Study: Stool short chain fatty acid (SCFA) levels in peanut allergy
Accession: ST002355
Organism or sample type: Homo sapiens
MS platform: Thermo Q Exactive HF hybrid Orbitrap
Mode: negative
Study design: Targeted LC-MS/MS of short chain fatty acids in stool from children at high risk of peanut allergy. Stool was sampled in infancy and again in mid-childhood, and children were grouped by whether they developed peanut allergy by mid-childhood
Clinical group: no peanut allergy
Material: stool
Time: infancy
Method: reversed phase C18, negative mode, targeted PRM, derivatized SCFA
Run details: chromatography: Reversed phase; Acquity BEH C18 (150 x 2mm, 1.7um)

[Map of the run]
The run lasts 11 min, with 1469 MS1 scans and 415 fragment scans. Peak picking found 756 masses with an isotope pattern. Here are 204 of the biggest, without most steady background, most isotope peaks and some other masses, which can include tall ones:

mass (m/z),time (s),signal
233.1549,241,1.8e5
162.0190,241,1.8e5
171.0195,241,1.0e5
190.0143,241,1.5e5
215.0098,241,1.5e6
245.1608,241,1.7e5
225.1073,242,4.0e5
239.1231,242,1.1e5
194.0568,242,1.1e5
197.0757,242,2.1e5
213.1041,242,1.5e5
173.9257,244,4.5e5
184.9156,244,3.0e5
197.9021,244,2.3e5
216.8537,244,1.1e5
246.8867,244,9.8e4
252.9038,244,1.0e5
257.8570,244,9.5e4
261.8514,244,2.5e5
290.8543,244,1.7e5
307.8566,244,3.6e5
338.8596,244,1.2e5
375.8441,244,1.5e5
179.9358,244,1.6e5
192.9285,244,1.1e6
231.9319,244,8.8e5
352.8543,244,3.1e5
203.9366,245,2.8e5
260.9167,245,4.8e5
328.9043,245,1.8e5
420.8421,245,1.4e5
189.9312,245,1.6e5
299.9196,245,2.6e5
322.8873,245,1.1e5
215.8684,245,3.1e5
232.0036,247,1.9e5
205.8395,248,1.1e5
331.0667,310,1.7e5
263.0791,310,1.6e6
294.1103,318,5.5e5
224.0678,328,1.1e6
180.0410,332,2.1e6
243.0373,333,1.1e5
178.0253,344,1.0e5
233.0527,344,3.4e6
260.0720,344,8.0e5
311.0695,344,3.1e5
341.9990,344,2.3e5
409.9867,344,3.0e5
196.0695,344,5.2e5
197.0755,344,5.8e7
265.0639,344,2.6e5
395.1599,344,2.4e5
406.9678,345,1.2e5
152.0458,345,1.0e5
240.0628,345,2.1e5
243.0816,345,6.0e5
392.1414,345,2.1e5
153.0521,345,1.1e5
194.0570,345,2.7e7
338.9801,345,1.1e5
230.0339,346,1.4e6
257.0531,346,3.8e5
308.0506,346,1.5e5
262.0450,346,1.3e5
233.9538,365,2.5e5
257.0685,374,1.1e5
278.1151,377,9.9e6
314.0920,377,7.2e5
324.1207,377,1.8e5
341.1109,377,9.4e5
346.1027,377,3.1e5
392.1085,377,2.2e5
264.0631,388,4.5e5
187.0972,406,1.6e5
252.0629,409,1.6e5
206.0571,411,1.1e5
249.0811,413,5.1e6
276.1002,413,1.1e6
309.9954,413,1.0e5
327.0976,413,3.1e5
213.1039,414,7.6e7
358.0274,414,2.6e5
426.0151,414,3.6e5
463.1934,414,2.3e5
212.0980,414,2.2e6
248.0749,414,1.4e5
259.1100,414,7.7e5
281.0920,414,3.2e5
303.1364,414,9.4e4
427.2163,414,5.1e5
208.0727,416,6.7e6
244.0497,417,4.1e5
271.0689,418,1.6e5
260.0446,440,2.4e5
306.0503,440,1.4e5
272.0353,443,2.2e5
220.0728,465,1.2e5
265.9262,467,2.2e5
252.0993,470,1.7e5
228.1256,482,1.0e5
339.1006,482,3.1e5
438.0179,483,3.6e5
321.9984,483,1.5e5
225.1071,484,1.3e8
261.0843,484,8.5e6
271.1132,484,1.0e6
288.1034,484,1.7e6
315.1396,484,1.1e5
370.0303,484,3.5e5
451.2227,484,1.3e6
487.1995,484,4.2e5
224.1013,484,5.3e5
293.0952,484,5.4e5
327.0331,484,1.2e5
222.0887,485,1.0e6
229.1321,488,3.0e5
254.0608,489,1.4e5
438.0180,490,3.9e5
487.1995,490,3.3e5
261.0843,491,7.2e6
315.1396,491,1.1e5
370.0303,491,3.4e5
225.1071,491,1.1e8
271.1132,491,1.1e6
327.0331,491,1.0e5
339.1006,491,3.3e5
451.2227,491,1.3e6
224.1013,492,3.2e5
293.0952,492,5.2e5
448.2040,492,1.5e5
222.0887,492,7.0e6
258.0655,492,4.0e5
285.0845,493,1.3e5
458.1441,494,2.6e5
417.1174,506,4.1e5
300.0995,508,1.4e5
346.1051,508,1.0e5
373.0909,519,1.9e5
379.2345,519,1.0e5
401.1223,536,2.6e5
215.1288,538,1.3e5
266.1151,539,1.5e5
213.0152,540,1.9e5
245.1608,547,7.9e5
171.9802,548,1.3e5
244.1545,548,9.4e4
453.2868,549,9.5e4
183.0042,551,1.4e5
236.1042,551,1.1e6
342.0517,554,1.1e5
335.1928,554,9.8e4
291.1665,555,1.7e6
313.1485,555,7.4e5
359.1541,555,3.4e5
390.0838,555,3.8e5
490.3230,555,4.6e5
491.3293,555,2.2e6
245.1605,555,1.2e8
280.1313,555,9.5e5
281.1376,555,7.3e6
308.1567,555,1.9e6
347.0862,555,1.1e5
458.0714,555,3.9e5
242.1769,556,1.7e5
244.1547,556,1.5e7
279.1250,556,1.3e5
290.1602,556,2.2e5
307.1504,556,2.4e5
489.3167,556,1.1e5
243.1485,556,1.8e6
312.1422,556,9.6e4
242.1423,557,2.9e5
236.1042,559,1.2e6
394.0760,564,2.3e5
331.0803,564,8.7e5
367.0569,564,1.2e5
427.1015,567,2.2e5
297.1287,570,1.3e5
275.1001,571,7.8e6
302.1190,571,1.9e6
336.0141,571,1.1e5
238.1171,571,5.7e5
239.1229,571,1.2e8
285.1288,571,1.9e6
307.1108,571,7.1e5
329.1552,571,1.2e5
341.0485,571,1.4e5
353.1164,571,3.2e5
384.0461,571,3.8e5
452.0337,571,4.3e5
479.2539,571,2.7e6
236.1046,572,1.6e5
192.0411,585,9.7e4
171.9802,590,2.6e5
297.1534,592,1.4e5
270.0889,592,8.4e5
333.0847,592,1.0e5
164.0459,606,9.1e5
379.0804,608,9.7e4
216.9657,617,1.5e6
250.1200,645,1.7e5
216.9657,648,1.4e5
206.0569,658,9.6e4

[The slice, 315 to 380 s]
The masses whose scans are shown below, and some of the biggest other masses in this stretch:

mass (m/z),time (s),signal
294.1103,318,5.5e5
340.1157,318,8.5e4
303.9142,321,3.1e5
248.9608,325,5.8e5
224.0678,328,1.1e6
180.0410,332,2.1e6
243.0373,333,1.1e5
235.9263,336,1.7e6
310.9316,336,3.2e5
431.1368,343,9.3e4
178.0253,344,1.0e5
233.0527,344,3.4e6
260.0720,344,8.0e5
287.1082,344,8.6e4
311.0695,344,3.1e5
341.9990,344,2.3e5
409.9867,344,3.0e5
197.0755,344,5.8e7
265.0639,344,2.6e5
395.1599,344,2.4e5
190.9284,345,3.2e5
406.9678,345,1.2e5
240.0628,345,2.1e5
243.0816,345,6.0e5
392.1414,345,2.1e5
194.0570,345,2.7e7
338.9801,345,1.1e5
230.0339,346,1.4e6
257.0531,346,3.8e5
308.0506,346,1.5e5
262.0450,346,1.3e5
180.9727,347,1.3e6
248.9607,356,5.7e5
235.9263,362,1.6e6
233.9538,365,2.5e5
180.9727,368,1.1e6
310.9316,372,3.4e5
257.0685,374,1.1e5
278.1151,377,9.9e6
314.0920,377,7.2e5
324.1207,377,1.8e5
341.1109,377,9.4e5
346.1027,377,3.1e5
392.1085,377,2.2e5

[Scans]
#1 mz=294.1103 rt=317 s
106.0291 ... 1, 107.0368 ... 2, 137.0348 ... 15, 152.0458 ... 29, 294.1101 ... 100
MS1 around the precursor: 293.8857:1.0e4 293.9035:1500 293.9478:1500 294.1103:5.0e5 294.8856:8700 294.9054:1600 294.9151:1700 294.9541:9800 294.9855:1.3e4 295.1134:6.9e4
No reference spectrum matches. No confident formula.

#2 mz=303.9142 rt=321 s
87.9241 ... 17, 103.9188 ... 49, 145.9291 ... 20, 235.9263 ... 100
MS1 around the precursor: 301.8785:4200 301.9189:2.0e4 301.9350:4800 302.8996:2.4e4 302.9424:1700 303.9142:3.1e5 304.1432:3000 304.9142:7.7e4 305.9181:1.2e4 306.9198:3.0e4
Likely inorganic or metal-containing ion. Confidence 0.80.

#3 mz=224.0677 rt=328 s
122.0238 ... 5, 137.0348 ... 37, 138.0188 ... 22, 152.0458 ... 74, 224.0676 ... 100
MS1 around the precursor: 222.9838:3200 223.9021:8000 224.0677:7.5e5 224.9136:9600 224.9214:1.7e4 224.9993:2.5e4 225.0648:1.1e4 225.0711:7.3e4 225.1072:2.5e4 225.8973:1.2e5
[M-H]- of C9H11N3O4, probably 2-hydroxy-N'-(4-nitrophenyl)propanehydrazide, CC(O)C(=O)NNc1ccc([N+](=O)[O-])cc1. Confidence 0.72.
Possible structures for C9H11N3O4 [M-H]- (probability): 2-hydroxy-N'-(4-nitrophenyl)propanehydrazide, CC(O)C(=O)NNc1ccc([N+](=O)[O-])cc1 0.72 | not listed 0.28
Peak formulas, by exact mass: 122.0238 C6H4NO2- (*c1ccc([N+](=O)[O-])cc1) | 137.0348 C6H5N2O2- (*Nc1ccc([N+](=O)[O-])cc1) | 138.0188 C6H4NO3- loss of C3H6N2O | 152.0458 C6H6N3O2- (*NNc1ccc([N+](=O)[O-])cc1) | 224.0676 C9H10N3O4- (precursor)

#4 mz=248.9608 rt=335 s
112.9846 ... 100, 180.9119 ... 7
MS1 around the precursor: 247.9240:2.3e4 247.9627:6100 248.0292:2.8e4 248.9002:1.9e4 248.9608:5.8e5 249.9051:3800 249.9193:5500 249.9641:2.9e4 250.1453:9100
Likely salt cluster ion: C4H4O8Na3-. This scan alone may not settle the call. Confidence 0.95.

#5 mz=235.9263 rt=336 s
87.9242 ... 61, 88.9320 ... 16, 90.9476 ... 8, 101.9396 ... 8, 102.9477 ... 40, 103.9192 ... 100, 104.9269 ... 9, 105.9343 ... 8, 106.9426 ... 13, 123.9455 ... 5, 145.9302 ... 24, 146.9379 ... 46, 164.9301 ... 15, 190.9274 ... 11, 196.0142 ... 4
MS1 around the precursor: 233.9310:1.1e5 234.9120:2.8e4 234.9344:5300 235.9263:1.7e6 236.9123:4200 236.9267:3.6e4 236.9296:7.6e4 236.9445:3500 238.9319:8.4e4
Likely inorganic or metal-containing ion. Confidence 0.80.

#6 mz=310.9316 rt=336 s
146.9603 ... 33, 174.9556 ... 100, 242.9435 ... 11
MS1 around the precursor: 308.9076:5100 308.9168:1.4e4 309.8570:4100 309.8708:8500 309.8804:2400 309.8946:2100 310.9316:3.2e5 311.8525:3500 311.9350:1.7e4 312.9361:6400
Likely inorganic or metal-containing ion. Confidence 0.80.

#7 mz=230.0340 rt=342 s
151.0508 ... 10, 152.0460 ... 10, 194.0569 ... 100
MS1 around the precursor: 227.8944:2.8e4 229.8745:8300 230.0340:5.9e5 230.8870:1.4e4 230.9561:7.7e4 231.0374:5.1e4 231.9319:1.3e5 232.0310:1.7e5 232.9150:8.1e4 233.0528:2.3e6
Tentatively N'-(4-nitrophenyl)acetohydrazide, CC(=O)NNc1ccc([N+](=O)[O-])cc1 (C8H9N3O3, [M+Cl]-). Confidence 0.54. Class: Benzene and substituted derivatives.
Possible structures for C8H9N3O3 [M+Cl]- (probability): N'-(4-nitrophenyl)acetohydrazide, CC(=O)NNc1ccc([N+](=O)[O-])cc1 0.54 | not listed 0.46
Peak formulas, by exact mass: 151.0508 C7H7N2O2- loss of CH2ClNO | 152.0460 C6H6N3O2- loss of C2H3ClO | 194.0569 C8H8N3O3- loss of HCl

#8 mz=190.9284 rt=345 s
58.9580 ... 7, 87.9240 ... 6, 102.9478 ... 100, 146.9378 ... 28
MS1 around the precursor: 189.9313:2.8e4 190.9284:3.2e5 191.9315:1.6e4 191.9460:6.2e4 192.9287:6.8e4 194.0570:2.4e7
Likely inorganic or metal-containing ion. Confidence 0.80.

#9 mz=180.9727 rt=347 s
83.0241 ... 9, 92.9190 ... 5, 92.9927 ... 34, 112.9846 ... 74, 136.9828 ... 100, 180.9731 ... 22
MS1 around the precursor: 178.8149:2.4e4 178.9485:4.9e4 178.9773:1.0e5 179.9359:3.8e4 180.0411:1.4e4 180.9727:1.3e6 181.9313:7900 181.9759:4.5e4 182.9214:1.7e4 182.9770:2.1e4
Likely inorganic or metal-containing ion. Confidence 0.80.

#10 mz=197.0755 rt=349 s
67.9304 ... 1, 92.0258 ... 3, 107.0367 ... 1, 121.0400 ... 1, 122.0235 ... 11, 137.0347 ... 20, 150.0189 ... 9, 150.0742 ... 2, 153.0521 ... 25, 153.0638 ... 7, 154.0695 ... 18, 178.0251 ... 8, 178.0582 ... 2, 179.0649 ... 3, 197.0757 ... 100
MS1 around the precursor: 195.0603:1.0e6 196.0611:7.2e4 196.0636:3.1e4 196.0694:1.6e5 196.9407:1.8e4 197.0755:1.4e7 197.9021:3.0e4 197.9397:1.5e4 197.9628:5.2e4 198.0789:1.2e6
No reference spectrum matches. No confident formula. Mass differences fit H2O to 179.0649, HNCO to 154.0695.

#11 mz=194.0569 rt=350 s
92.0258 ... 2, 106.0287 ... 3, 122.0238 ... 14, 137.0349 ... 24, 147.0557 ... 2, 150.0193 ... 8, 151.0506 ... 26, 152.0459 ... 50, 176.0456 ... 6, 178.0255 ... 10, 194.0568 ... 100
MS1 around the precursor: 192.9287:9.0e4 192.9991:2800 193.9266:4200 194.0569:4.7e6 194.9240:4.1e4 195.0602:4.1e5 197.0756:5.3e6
Elutes with scan 7, and together they fit one molecule, C8H9N3O3, as [M+Cl]- there and [M-H]- here. Tentatively N'-(4-nitrophenyl)acetohydrazide, CC(=O)NNc1ccc([N+](=O)[O-])cc1 or a related isomer (C8H9N3O3, [M-H]-). Confidence 0.51.
Possible structures for C8H9N3O3 [M-H]- (probability): N'-(4-nitrophenyl)acetohydrazide, CC(=O)NNc1ccc([N+](=O)[O-])cc1 0.33 | not listed 0.67
Peak formulas, by exact mass: 92.0258 C4H2N3- | 106.0287 C6H4NO- loss of C2H4N2O2 | 122.0238 C6H4NO2- loss of C2H4N2O | 137.0349 C6H5N2O2- loss of C2H3NO | 150.0193 C7H4NO3- loss of CH4N2 | 151.0506 C7H7N2O2- loss of HNCO | 152.0459 C6H6N3O2- loss of C2H2O | 176.0456 C8H6N3O2- loss of H2O | 178.0255 C7H4N3O3- loss of CH4 | 194.0568 C8H8N3O3- (precursor)

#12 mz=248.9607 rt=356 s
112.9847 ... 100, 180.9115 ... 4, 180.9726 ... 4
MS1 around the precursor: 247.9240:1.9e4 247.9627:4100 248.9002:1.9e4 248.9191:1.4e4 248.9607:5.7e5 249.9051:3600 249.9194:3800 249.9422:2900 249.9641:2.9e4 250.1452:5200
Likely inorganic or metal-containing ion. This scan alone may not settle the call. Confidence 0.78.

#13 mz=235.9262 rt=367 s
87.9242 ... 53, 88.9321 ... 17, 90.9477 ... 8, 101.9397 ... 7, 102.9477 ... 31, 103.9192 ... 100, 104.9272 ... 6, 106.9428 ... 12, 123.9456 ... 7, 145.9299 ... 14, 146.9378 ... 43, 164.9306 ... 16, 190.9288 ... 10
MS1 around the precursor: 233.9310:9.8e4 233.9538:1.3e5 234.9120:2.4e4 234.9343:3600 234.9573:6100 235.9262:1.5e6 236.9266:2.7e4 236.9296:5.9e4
Likely inorganic or metal-containing ion. Confidence 0.80.

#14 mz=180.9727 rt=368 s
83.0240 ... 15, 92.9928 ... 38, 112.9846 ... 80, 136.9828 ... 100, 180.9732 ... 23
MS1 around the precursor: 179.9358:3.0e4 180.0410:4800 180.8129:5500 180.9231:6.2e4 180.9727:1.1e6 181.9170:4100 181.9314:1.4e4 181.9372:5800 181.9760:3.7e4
Likely inorganic or metal-containing ion. Confidence 0.80.

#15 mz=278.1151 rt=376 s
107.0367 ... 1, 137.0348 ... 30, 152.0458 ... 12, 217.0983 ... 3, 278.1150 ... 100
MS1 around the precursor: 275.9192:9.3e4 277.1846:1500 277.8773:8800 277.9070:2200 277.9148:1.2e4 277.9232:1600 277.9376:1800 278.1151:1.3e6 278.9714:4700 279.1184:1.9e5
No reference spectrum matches. No confident formula.

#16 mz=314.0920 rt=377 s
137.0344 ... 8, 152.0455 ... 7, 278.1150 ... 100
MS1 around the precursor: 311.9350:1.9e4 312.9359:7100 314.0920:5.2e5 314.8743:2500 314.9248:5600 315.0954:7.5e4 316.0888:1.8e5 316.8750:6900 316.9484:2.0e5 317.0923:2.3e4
Tentative composition C14H13ClN7-. Confidence 0.52.
Peak formulas, by exact mass: 278.1150 C14H12N7- loss of HCl

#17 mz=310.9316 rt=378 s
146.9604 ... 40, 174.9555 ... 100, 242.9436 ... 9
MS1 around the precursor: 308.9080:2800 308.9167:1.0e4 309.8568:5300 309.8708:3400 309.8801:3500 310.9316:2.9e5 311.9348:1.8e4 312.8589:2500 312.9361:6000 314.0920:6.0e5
Likely inorganic or metal-containing ion. Confidence 0.80.

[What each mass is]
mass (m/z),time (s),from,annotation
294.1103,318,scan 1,unassigned
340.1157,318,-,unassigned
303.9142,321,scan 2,probably an inorganic or metal-containing ion
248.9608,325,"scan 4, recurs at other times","probably a salt cluster ion (perhaps background, or a peak's tail)"
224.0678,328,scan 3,"likely 2-hydroxy-N'-(4-nitrophenyl)propanehydrazide, C9H11N3O4 [M-H]-"
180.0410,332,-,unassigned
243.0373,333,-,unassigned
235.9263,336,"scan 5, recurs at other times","probably an inorganic or metal-containing ion (perhaps background, or a peak's tail)"
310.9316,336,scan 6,probably an inorganic or metal-containing ion
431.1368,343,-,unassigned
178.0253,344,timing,probably an in-source fragment of the molecule that gives 194.0570 (tentatively N'-(4-nitrophenyl)acetohydrazide or an isomer)
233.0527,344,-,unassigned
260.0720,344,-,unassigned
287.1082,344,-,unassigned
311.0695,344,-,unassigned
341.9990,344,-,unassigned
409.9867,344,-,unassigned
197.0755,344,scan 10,unassigned
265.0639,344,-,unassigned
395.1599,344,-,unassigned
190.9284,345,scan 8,probably an inorganic or metal-containing ion
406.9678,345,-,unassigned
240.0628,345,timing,probably [M+HCOO]- of the molecule that gives 194.0570 (tentatively N'-(4-nitrophenyl)acetohydrazide or an isomer)
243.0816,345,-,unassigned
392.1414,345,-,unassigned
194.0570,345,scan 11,"tentatively N'-(4-nitrophenyl)acetohydrazide or an isomer, C8H9N3O3 [M-H]-"
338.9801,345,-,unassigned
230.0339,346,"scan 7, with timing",probably [M+Cl]- of the molecule that gives 194.0570 (tentatively N'-(4-nitrophenyl)acetohydrazide or an isomer)
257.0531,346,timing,probably [M+NO3]- of the molecule that gives 194.0570 (tentatively N'-(4-nitrophenyl)acetohydrazide or an isomer)
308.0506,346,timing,probably [M+CF3COO]- of the molecule that gives 194.0570 (tentatively N'-(4-nitrophenyl)acetohydrazide or an isomer)
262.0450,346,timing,probably [M-H+HCOONa]- of the molecule that gives 194.0570 (tentatively N'-(4-nitrophenyl)acetohydrazide or an isomer)
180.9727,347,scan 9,probably an inorganic or metal-containing ion
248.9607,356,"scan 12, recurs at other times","probably an inorganic or metal-containing ion (perhaps background, or a peak's tail)"
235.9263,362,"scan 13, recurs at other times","probably an inorganic or metal-containing ion (perhaps background, or a peak's tail)"
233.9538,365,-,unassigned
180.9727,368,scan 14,probably an inorganic or metal-containing ion
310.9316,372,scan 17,probably an inorganic or metal-containing ion
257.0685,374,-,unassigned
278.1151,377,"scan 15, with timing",probably [M-H]- of the molecule that gives 314.0920 (tentatively C14H13N7)
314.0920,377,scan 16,"tentatively C14H13ClN7-, which with 278.1151, 324.1207, 341.1109, 346.1027 and 392.1085 fits [M+Cl]- of C14H13N7"
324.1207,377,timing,probably [M+HCOO]- of the molecule that gives 314.0920 (tentatively C14H13N7)
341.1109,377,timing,probably [M+NO3]- of the molecule that gives 314.0920 (tentatively C14H13N7)
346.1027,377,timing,probably [M-H+HCOONa]- of the molecule that gives 314.0920 (tentatively C14H13N7)
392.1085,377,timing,probably [M+CF3COO]- of the molecule that gives 314.0920 (tentatively C14H13N7)

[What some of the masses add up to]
- At 345 s, 7 masses probably come from one molecule, tentatively N'-(4-nitrophenyl)acetohydrazide or an isomer (C8H9N3O3): 194.0570 [M-H]-, 240.0628 [M+HCOO]-, 230.0339 [M+Cl]-, 257.0531 [M+NO3]-, 262.0450 [M-H+HCOONa]-, 308.0506 [M+CF3COO]- and 178.0253 fragment.
- At 377 s, 6 masses probably come from one molecule, C14H13N7: 314.0920 [M+Cl]-, 278.1151 [M-H]-, 324.1207 [M+HCOO]-, 341.1109 [M+NO3]-, 346.1027 [M-H+HCOONa]- and 392.1085 [M+CF3COO]-.